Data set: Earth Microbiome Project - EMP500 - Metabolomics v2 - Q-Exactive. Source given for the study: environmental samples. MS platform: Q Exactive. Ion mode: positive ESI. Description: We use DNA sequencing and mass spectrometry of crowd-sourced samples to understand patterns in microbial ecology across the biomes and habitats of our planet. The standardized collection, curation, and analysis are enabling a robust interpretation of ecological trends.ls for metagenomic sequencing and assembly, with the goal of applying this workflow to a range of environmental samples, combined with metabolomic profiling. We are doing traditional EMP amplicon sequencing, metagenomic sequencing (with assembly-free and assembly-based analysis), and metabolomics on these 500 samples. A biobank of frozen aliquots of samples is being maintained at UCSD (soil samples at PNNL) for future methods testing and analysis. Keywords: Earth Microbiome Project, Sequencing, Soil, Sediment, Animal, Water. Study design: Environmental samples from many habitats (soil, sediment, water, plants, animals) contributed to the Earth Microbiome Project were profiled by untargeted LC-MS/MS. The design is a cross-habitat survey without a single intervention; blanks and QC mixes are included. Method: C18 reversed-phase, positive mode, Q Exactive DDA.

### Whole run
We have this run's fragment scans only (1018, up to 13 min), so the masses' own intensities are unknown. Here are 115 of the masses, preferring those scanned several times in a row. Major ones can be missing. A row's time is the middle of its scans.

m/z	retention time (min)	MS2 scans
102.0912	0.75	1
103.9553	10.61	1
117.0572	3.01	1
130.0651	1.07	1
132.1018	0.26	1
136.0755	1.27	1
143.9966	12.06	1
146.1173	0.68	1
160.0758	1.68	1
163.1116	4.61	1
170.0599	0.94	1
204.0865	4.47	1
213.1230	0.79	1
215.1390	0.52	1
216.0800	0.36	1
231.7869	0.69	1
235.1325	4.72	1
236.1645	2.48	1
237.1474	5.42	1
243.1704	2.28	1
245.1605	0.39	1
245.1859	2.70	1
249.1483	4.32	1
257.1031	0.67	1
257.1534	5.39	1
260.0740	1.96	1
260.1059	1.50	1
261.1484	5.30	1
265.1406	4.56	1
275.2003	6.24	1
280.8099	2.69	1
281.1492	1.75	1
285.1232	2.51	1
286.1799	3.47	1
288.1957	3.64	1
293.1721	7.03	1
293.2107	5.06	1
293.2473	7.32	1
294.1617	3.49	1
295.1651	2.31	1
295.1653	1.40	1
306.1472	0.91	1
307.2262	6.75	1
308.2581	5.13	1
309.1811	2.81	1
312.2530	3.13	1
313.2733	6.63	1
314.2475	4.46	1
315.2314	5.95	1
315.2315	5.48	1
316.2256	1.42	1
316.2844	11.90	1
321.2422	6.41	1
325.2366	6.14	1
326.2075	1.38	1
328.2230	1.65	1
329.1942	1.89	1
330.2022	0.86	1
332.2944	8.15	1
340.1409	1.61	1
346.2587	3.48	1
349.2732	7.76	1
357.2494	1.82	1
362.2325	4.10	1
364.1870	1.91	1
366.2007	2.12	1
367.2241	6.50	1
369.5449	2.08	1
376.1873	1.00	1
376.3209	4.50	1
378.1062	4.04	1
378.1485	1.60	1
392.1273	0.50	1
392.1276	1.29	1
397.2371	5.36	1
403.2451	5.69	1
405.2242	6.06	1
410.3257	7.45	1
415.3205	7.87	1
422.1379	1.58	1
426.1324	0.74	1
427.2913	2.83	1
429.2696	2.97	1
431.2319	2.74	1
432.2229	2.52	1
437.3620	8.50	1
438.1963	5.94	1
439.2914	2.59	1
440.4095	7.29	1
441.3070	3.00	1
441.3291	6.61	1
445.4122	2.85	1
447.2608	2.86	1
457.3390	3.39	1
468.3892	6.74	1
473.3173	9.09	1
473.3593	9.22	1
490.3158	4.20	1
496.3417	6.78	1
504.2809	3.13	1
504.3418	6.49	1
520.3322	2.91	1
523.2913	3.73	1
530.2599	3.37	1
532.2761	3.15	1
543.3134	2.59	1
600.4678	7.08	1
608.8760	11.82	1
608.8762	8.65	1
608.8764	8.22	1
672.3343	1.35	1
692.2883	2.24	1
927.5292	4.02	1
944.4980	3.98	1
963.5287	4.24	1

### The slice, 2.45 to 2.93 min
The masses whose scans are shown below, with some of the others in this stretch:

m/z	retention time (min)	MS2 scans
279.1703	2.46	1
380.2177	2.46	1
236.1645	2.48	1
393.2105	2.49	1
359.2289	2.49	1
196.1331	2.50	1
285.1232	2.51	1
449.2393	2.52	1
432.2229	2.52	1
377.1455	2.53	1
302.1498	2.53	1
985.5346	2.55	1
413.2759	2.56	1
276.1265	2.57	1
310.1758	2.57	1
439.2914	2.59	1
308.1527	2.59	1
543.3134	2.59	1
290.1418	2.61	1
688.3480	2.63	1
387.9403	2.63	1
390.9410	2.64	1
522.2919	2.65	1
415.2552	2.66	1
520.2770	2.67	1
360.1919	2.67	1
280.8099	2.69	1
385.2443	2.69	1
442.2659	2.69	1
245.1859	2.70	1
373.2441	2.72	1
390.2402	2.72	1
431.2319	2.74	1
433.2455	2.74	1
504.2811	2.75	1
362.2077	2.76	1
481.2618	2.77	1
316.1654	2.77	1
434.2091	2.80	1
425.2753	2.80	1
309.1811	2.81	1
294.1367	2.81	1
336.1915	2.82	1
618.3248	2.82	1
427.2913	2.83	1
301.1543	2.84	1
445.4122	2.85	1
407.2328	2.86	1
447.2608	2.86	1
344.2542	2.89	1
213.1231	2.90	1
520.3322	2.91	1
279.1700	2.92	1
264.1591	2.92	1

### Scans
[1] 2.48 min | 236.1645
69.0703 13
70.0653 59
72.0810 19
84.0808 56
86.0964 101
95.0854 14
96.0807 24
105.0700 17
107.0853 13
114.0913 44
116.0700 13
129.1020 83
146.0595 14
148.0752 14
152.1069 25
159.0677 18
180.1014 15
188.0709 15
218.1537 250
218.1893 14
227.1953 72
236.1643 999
The ion is C14H22NO2+. Estimated probability 0.99.
Peak assignments:
236.1643 C14H22NO2+ (precursor)
218.1537 C14H20NO+ (H2O lost)
180.1014 C10H14NO2+ (C4H8 lost)
152.1069 C9H14NO+ (C5H8O lost)
148.0752 C9H10NO+ (C5H12O lost)
116.0700 C5H10NO2+ (C9H12 lost)
114.0913 C6H12NO+ (C8H10O lost)
107.0853 C8H11+ (C6H11NO2 lost)
105.0700 C8H9+ (C6H13NO2 lost)
96.0807 C6H10N+ (C8H12O2 lost)
95.0854 C7H11+ (C7H11NO2 lost)
86.0964 C5H12N+ (C9H10O2 lost)
84.0808 C5H10N+ (C9H12O2 lost)
72.0810 C4H10N+ (C10H12O2 lost)
70.0653 C4H8N+ (C10H14O2 lost)
69.0703 C5H9+ (C9H13NO2 lost)
Structure candidates for C14H21NO2 [M+H]+, most likely first:
CC1CCN=C(C2=C(O)CC(C)(C)CC2=O)C1: 6%
JBIR-54, CCC=CC=CC(C)(O)C1=CC(=O)CC(C)N1: 6%
not listed: 88%

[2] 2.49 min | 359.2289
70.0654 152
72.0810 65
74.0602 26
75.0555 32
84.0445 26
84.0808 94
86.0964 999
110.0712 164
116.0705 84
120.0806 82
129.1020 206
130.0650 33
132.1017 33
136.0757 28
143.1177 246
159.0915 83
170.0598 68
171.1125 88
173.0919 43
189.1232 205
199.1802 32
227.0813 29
Ion C16H31N4O5+, likely [M+H]+ of C16H30N4O5; structure open. Estimated probability 0.96. Class: Polypeptides.
Peak assignments:
189.1232 C8H17N2O3+ (C8H14N2O2 lost)
173.0919 C7H13N2O3+ (C9H18N2O2 lost)
171.1125 C8H15N2O2+ (C8H16N2O3 lost)
170.0598 C11H8NO+
159.0915 C10H11N2+
143.1177 C7H15N2O+
129.1020 C6H13N2O+
120.0806 C8H10N+
116.0705 C5H10NO2+
110.0712 C5H8N3+
86.0964 C5H12N+
84.0808 C5H10N+
72.0810 C4H10N+
70.0654 C4H8N+

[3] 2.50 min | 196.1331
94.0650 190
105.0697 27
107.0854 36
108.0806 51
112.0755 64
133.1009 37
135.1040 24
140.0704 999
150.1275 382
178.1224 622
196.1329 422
The ion is C11H18NO2+. Estimated probability 1.00.
Peak assignments:
196.1329 C11H18NO2+ (precursor)
178.1224 C11H16NO+ (H2O lost)
150.1275 C10H16N+ (CH2O2 lost)
140.0704 C7H10NO2+ (C4H8 lost)
112.0755 C6H10NO+ (C5H8O lost)
108.0806 C7H10N+ (C4H8O2 lost)
94.0650 C6H8N+ (C5H10O2 lost)

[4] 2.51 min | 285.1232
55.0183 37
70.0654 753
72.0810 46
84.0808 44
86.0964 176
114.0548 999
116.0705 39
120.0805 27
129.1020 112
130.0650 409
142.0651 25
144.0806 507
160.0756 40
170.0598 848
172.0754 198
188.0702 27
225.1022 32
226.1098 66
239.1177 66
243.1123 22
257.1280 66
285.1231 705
The ion is C16H17N2O3+. Estimated probability 0.99.
Peak assignments:
285.1231 C16H17N2O3+ (precursor)
257.1280 C15H17N2O2+ (CO lost)
239.1177 C15H15N2O+ (CH2O2 lost)
172.0754 C11H10NO+ (C5H7NO2 lost)
170.0598 C11H8NO+ (C5H9NO2 lost)
160.0756 C10H10NO+ (C6H7NO2 lost)
144.0806 C10H10N+ (C6H7NO3 lost)
130.0650 C9H8N+ (C7H9NO3 lost)
114.0548 C5H8NO2+ (C11H9NO lost)
84.0808 C5H10N+
72.0810 C4H10N+
70.0654 C4H8N+

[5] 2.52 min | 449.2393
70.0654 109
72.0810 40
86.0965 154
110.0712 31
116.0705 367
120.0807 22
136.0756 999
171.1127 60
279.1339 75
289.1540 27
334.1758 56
Ion C22H33N4O6+, likely [M+H]+ of C22H32N4O6; structure open. Estimated probability 0.99.
Peak assignments:
334.1758 C17H24N3O4+ (C5H9NO2 lost)
279.1339 C14H19N2O4+ (C8H14N2O2 lost)
171.1127 C8H15N2O2+
136.0756 C8H10NO+
116.0705 C5H10NO2+
86.0965 C5H12N+
72.0810 C4H10N+
70.0654 C4H8N+

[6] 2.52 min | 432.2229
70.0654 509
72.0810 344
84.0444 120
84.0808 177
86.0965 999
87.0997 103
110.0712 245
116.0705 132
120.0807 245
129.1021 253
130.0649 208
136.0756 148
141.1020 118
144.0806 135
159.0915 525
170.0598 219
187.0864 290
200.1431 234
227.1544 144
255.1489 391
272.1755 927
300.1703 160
Ion C21H30N5O5+, likely [M+H]+ of C21H29N5O5; structure open. Estimated probability 0.99. Class: Polypeptides.
Peak assignments:
300.1703 C17H22N3O2+ (C4H8N2O3 lost)
272.1755 C16H22N3O+ (C5H8N2O4 lost)
255.1489 C16H19N2O+ (C5H11N3O4 lost)
227.1544 C15H19N2+
200.1431 C14H18N+
187.0864 C11H11N2O+
170.0598 C11H8NO+
159.0915 C10H11N2+
144.0806 C10H10N+
141.1020 C7H13N2O+
136.0756 C8H10NO+
130.0649 C9H8N+
129.1021 C6H13N2O+
120.0807 C8H10N+
116.0705 C5H10NO2+
110.0712 C5H8N3+
86.0965 C5H12N+
84.0808 C5H10N+
84.0444 C4H6NO+
72.0810 C4H10N+
70.0654 C4H8N+

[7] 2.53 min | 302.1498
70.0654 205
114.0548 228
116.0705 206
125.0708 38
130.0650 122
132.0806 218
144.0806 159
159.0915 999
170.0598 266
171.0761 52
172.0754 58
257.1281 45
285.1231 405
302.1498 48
Tentative: trp-pro (C16H19N3O3, [M+H]+), N1(C(=O)C(N)Cc2c[nH]c3ccccc23)CCCC1C(=O)O, or a close isomer.
Peak assignments:
302.1498 C16H20N3O3+ (precursor)
285.1231 C16H17N2O3+ (NH3 lost)
257.1281 C15H17N2O2+ (CH3NO lost)
170.0598 C11H8NO+ (C5H12N2O2 lost)
159.0915 C10H11N2+ (C6H9NO3 lost)
144.0806 C10H10N+ (C6H10N2O3 lost)
132.0806 C9H10N+ (C7H10N2O3 lost)

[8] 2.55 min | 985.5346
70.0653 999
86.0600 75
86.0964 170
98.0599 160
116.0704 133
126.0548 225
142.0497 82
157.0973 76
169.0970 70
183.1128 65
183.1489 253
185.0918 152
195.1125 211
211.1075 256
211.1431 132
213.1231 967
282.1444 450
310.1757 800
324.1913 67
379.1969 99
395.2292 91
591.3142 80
Fragments with one fitting formula: 169.0970 C8H13N2O2+, 157.0973 C7H13N2O2+, 142.0497 C6H8NO3+, 126.0548 C6H8NO2+, 116.0704 C5H10NO2+, 98.0599 C5H8NO+, 86.0964 C5H12N+, 86.0600 C4H8NO+, 70.0653 C4H8N+.

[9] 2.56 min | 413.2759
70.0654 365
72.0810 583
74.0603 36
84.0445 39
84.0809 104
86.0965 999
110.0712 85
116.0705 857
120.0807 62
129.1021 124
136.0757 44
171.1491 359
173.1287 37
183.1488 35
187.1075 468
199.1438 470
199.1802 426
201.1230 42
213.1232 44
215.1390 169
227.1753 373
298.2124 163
Ion C20H37N4O5+, likely [M+H]+ of C20H36N4O5; structure open. Estimated probability 0.97.
Peak assignments:
298.2124 C15H28N3O3+ (C5H9NO2 lost)
227.1753 C12H23N2O2+ (C8H14N2O3 lost)
215.1390 C10H19N2O3+ (C10H18N2O2 lost)
213.1232 C10H17N2O3+
201.1230 C9H17N2O3+
199.1802 C11H23N2O+
199.1438 C10H19N2O2+
187.1075 C8H15N2O3+
171.1491 C9H19N2O+
136.0757 C8H10NO+
129.1021 C6H13N2O+
120.0807 C8H10N+
116.0705 C5H10NO2+
110.0712 C5H8N3+
86.0965 C5H12N+
84.0809 C5H10N+
72.0810 C4H10N+
70.0654 C4H8N+
Structure candidates for C20H36N4O5 [M+H]+, most likely first:
CC(C)CC(N)C(=O)NC(CC(C)C)C(=O)NC(C)C(=O)N1CCCC1C(=O)O: 18%
CCC(C)C(N)C(=O)NC(CC(C)C)C(=O)NC(C)C(=O)N1CCCC1C(=O)O: 4%
CCC(C)C(NC(=O)C(N)CC(C)C)C(=O)NC(C)C(=O)N1CCCC1C(=O)O (in silico): 4%
not listed: 74%

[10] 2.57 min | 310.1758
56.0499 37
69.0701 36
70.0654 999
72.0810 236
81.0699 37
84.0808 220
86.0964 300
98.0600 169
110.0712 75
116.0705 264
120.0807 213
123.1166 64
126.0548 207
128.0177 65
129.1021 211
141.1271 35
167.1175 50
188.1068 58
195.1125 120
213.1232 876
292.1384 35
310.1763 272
Tentatively Pro-Pro-Pro, O=C(O)C1CCCN1C(=O)C1CCCN1C(=O)C1CCCN1 or a related isomer (C15H23N3O4, [M+H]+). Estimated probability 0.52. Class: Polypeptides.
Peak assignments:
310.1763 C15H24N3O4+ (precursor)
213.1232 C10H17N2O3+ (C5H7NO lost)
195.1125 C10H15N2O2+ (C5H9NO2 lost)
188.1068 C12H14NO+ (C3H10N2O3 lost)
167.1175 C9H15N2O+ (C6H9NO3 lost)
129.1021 C6H13N2O+ (C9H11NO3 lost)
126.0548 C6H8NO2+ (C9H16N2O2 lost)
123.1166 C9H15+ (C6H9N3O4 lost)
120.0807 C8H10N+ (C7H14N2O4 lost)
116.0705 C5H10NO2+ (C10H14N2O2 lost)
110.0712 C5H8N3+
98.0600 C5H8NO+
86.0964 C5H12N+
84.0808 C5H10N+
72.0810 C4H10N+
70.0654 C4H8N+
Structure candidates for C15H23N3O4 [M+H]+, most likely first:
Pro-Pro-Pro, O=C(O)C1CCCN1C(=O)C1CCCN1C(=O)C1CCCN1: 35%
not listed: 65%

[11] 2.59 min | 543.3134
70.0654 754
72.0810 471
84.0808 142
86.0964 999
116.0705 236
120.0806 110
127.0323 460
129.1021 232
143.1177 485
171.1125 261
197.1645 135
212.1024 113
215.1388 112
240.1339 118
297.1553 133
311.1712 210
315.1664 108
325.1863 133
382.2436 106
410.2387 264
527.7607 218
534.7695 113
Ion formula probably C24H43N6O8+. The call may need more than this one scan. Estimated probability 0.54.
Peak assignments:
410.2387 C19H32N5O5+ (C5H11NO3 lost)
315.1664 C13H23N4O5+
311.1712 C14H23N4O4+
297.1553 C13H21N4O4+
240.1339 C11H18N3O3+
215.1388 C10H19N2O3+
212.1024 C9H14N3O3+
197.1645 C11H21N2O+
171.1125 C8H15N2O2+
143.1177 C7H15N2O+
129.1021 C6H13N2O+
120.0806 C8H10N+
116.0705 C5H10NO2+
86.0964 C5H12N+
84.0808 C5H10N+
72.0810 C4H10N+
70.0654 C4H8N+

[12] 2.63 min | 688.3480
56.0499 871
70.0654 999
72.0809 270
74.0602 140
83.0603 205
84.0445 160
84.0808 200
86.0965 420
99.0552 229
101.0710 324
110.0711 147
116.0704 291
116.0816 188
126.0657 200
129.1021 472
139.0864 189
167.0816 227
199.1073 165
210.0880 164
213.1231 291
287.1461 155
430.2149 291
Fragments with one fitting formula: 167.0816 C8H11N2O2+, 139.0864 C7H11N2O+, 129.1021 C6H13N2O+, 126.0657 C5H8N3O+, 116.0816 C4H10N3O+, 116.0704 C5H10NO2+, 110.0711 C5H8N3+, 101.0710 C4H9N2O+, 99.0552 C4H7N2O+, 86.0965 C5H12N+, 84.0808 C5H10N+, 84.0445 C4H6NO+, 83.0603 C4H7N2+, 74.0602 C3H8NO+, 72.0809 C4H10N+, 70.0654 C4H8N+, 56.0499 C3H6N+.

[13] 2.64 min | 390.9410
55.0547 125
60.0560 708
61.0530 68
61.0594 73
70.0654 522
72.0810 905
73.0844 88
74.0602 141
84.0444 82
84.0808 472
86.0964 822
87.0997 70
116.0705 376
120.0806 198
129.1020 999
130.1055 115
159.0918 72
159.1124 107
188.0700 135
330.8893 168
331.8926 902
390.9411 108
Fragments with one fitting formula: 159.1124 C7H15N2O2+, 159.0918 C10H11N2+, 129.1020 C6H13N2O+, 120.0806 C8H10N+, 116.0705 C5H10NO2+, 86.0964 C5H12N+, 84.0808 C5H10N+, 84.0444 C4H6NO+, 74.0602 C3H8NO+, 72.0810 C4H10N+, 70.0654 C4H8N+, 55.0547 C4H7+.

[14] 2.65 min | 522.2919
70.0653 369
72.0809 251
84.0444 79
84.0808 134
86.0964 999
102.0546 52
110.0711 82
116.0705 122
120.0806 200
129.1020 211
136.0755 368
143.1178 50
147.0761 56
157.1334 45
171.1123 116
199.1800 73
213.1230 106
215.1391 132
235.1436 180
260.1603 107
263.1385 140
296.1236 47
Ion formula probably C25H40N5O7+. Estimated probability 0.67.
Peak assignments:
296.1236 C13H18N3O5+
263.1385 C14H19N2O3+
260.1603 C11H22N3O4+
235.1436 C13H19N2O2+
215.1391 C10H19N2O3+
213.1230 C10H17N2O3+
199.1800 C11H23N2O+
171.1123 C8H15N2O2+
157.1334 C8H17N2O+
147.0761 C5H11N2O3+
143.1178 C7H15N2O+
136.0755 C8H10NO+
129.1020 C6H13N2O+
120.0806 C8H10N+
116.0705 C5H10NO2+
110.0711 C5H8N3+
102.0546 C4H8NO2+
86.0964 C5H12N+
84.0808 C5H10N+
84.0444 C4H6NO+
72.0809 C4H10N+
70.0653 C4H8N+

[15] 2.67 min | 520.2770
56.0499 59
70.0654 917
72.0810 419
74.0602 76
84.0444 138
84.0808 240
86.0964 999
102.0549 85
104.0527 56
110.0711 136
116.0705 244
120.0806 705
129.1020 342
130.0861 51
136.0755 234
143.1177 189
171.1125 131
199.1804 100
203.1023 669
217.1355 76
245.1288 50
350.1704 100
Ion C25H38N5O7+, likely [M+H]+ of C25H37N5O7; structure open. Estimated probability 0.73.
Peak assignments:
350.1704 C17H24N3O5+ (C8H14N2O2 lost)
245.1288 C14H17N2O2+
203.1023 C8H15N2O4+
199.1804 C11H23N2O+
171.1125 C8H15N2O2+
143.1177 C7H15N2O+
136.0755 C8H10NO+
130.0861 C6H12NO2+
129.1020 C6H13N2O+
120.0806 C8H10N+
116.0705 C5H10NO2+
110.0711 C5H8N3+
102.0549 C4H8NO2+
86.0964 C5H12N+
84.0808 C5H10N+
84.0444 C4H6NO+
74.0602 C3H8NO+
72.0810 C4H10N+
70.0654 C4H8N+
56.0499 C3H6N+

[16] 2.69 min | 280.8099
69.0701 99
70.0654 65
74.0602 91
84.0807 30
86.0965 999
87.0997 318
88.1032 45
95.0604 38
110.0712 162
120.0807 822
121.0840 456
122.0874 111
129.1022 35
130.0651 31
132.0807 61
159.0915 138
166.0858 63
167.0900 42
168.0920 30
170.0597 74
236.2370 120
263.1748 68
Fragments with one fitting formula: 74.0602 C3H8NO+, 70.0654 C4H8N+, 69.0701 C5H9+.

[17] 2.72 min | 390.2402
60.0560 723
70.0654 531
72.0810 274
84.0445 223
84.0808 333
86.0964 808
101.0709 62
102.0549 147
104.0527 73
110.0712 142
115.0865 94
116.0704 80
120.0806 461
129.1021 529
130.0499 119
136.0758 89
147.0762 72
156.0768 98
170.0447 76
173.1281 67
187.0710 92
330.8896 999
Fragments with one fitting formula: 173.1281 C8H17N2O2+, 170.0447 C7H8NO4+, 156.0768 C6H10N3O2+, 147.0762 C5H11N2O3+, 136.0758 C8H10NO+, 130.0499 C5H8NO3+, 129.1021 C6H13N2O+, 120.0806 C8H10N+, 116.0704 C5H10NO2+, 115.0865 C5H11N2O+, 110.0712 C5H8N3+, 102.0549 C4H8NO2+, 101.0709 C4H9N2O+, 86.0964 C5H12N+, 84.0808 C5H10N+, 84.0445 C4H6NO+, 72.0810 C4H10N+, 70.0654 C4H8N+.

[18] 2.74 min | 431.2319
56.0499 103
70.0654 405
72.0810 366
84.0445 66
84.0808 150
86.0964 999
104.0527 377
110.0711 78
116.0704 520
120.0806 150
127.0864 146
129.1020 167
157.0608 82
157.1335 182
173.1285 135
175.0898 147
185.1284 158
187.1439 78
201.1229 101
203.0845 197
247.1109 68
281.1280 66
Ion formula probably C19H35N4O5S+. Estimated probability 0.80.
Peak assignments:
281.1280 C9H21N4O4S+ (C10H14O lost)
247.1109 C10H19N2O3S+ (C9H16N2O2 lost)
201.1229 C9H17N2O3+
187.1439 C9H19N2O2+
185.1284 C9H17N2O2+
175.0898 C7H15N2OS+
173.1285 C8H17N2O2+
157.1335 C8H17N2O+
157.0608 C6H9N2O3+
129.1020 C6H13N2O+
127.0864 C6H11N2O+
120.0806 C8H10N+
116.0704 C5H10NO2+
110.0711 C5H8N3+
104.0527 C4H10NS+
86.0964 C5H12N+
84.0808 C5H10N+
84.0445 C4H6NO+
72.0810 C4H10N+
70.0654 C4H8N+
56.0499 C3H6N+

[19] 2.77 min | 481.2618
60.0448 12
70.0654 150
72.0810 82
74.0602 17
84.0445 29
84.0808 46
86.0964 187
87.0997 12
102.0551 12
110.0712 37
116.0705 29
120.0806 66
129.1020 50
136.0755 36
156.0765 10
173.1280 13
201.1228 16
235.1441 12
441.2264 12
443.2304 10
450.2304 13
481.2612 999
Fragments with one fitting formula: 173.1280 C8H17N2O2+, 156.0765 C6H10N3O2+, 136.0755 C8H10NO+, 129.1020 C6H13N2O+, 120.0806 C8H10N+, 116.0705 C5H10NO2+, 110.0712 C5H8N3+, 102.0551 C4H8NO2+, 86.0964 C5H12N+, 84.0808 C5H10N+, 84.0445 C4H6NO+, 74.0602 C3H8NO+, 72.0810 C4H10N+, 70.0654 C4H8N+, 60.0448 C2H6NO+.

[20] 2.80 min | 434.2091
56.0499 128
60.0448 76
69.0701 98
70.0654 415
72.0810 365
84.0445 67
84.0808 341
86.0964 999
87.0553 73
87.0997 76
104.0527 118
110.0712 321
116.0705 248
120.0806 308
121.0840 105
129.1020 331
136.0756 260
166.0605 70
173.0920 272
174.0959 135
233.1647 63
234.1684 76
Fragments with one fitting formula: 173.0920 C7H13N2O3+, 166.0605 C7H8N3O2+, 136.0756 C8H10NO+, 129.1020 C6H13N2O+, 120.0806 C8H10N+, 116.0705 C5H10NO2+, 110.0712 C5H8N3+, 87.0553 C3H7N2O+, 86.0964 C5H12N+, 84.0808 C5H10N+, 84.0445 C4H6NO+, 72.0810 C4H10N+, 70.0654 C4H8N+, 69.0701 C5H9+, 60.0448 C2H6NO+, 56.0499 C3H6N+.

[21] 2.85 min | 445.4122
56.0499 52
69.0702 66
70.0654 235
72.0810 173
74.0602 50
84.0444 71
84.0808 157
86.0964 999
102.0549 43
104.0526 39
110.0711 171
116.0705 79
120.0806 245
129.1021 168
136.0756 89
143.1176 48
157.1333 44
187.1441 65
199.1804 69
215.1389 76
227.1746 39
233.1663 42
Fragments with one fitting formula: 136.0756 C8H10NO+, 129.1021 C6H13N2O+, 120.0806 C8H10N+, 116.0705 C5H10NO2+, 110.0711 C5H8N3+, 86.0964 C5H12N+, 84.0808 C5H10N+, 84.0444 C4H6NO+, 72.0810 C4H10N+, 70.0654 C4H8N+, 69.0702 C5H9+, 56.0499 C3H6N+.

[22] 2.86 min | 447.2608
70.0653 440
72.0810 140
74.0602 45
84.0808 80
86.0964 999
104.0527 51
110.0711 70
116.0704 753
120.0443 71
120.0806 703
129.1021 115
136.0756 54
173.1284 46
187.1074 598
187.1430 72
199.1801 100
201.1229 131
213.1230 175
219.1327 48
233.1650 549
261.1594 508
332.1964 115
Ion C23H35N4O5+, likely [M+H]+ of C23H34N4O5; structure open. Estimated probability 0.90. Class: Polypeptides.
Peak assignments:
332.1964 C18H26N3O3+ (C5H9NO2 lost)
261.1594 C15H21N2O2+ (C8H14N2O3 lost)
233.1650 C14H21N2O+
213.1230 C10H17N2O3+
201.1229 C9H17N2O3+
199.1801 C11H23N2O+
187.1430 C9H19N2O2+
187.1074 C8H15N2O3+
173.1284 C8H17N2O2+
136.0756 C8H10NO+
129.1021 C6H13N2O+
120.0806 C8H10N+
120.0443 C7H6NO+
116.0704 C5H10NO2+
110.0711 C5H8N3+
86.0964 C5H12N+
84.0808 C5H10N+
74.0602 C3H8NO+
72.0810 C4H10N+
70.0653 C4H8N+
Structure candidates for C23H34N4O5 [M+H]+, most likely first:
CCC(C)C(NC(=O)C(N)Cc1ccccc1)C(=O)N1CCCC1C(=O)NC(C)C(=O)O (in silico): 7%
CC(C)CC(NC(=O)C(N)Cc1ccccc1)C(=O)N1CCCC1C(=O)NC(C)C(=O)O (in silico): 4%
not listed: 89%

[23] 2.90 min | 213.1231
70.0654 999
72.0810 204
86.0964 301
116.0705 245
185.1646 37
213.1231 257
Ion C10H17N2O3+, likely [M+H]+ of C10H16N2O3; structure open. Estimated probability 0.76. Class: Carboxylic acids and derivatives.
Peak assignments:
213.1231 C10H17N2O3+ (precursor)
116.0705 C5H10NO2+ (C5H7NO lost)
86.0964 C5H12N+ (C5H5NO3 lost)
72.0810 C4H10N+ (C6H7NO3 lost)
70.0654 C4H8N+ (C6H9NO3 lost)
Structure candidates for C10H16N2O3 [M+H]+, most likely first:
Pro-Pro, O=C(O)C1CCCN1C(=O)C1CCCN1: 38%
not listed: 62%

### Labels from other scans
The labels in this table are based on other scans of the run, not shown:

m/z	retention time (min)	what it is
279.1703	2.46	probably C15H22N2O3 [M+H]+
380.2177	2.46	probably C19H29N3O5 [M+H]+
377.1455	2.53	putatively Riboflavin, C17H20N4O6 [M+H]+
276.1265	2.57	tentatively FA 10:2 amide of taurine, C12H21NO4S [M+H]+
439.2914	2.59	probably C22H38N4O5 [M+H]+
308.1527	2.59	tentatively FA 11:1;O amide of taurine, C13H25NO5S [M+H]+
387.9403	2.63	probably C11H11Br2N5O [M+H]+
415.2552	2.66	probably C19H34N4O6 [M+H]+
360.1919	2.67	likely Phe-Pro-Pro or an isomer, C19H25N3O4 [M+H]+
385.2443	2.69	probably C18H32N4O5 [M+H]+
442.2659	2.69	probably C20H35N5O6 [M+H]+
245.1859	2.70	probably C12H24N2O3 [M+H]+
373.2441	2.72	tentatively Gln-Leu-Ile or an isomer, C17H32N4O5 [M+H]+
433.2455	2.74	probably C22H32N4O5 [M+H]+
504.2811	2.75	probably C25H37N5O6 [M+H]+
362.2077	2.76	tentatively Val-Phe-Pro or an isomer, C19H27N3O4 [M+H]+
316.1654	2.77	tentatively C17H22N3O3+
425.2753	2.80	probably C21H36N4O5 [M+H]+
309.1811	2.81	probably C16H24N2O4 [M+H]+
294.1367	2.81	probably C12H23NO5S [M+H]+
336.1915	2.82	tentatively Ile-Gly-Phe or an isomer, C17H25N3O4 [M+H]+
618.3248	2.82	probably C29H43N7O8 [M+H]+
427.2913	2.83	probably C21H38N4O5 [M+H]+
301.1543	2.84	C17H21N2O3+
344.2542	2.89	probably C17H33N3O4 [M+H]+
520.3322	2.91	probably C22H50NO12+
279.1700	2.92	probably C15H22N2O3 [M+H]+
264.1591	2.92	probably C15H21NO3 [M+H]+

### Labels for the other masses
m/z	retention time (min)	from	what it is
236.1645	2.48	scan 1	C14H22NO2+
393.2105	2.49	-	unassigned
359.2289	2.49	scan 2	probably C16H30N4O5 [M+H]+
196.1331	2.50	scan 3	C11H18NO2+
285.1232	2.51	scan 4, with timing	probably [M+H-NH3]+ of the molecule that gives 302.1498 (tentatively trp-pro or an isomer)
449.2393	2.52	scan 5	probably C22H32N4O6 [M+H]+
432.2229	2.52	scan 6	probably C21H29N5O5 [M+H]+
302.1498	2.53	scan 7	tentatively trp-pro or an isomer, C16H19N3O3 [M+H]+
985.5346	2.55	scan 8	unassigned
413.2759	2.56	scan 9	probably C20H36N4O5 [M+H]+
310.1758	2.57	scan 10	tentatively Pro-Pro-Pro or an isomer, C15H23N3O4 [M+H]+
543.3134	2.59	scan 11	tentatively C24H43N6O8+
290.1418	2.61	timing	probably [M+H-H2O]+ of the molecule that gives 308.1527 (tentatively FA 11:1;O amide of taurine)
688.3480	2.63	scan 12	unassigned
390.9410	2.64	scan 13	unassigned
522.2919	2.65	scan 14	tentatively C25H40N5O7+
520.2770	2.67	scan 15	probably C25H37N5O7 [M+H]+
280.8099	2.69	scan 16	unassigned
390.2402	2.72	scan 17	unassigned
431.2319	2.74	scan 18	tentatively C19H35N4O5S+
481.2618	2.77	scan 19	unassigned
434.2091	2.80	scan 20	unassigned
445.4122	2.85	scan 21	unassigned
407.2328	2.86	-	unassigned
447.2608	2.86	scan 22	probably C23H34N4O5 [M+H]+
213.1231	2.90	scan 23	probably C10H16N2O3 [M+H]+

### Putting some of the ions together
- At 2.53 min, 2 masses probably come from one molecule, tentatively trp-pro or an isomer (C16H19N3O3): 302.1498 [M+H]+ and 285.1232 [M+H-NH3]+.
- At 2.59 min, 2 masses probably come from one molecule, tentatively FA 11:1;O amide of taurine (C13H25NO5S): 308.1527 [M+H]+ and 290.1418 [M+H-H2O]+.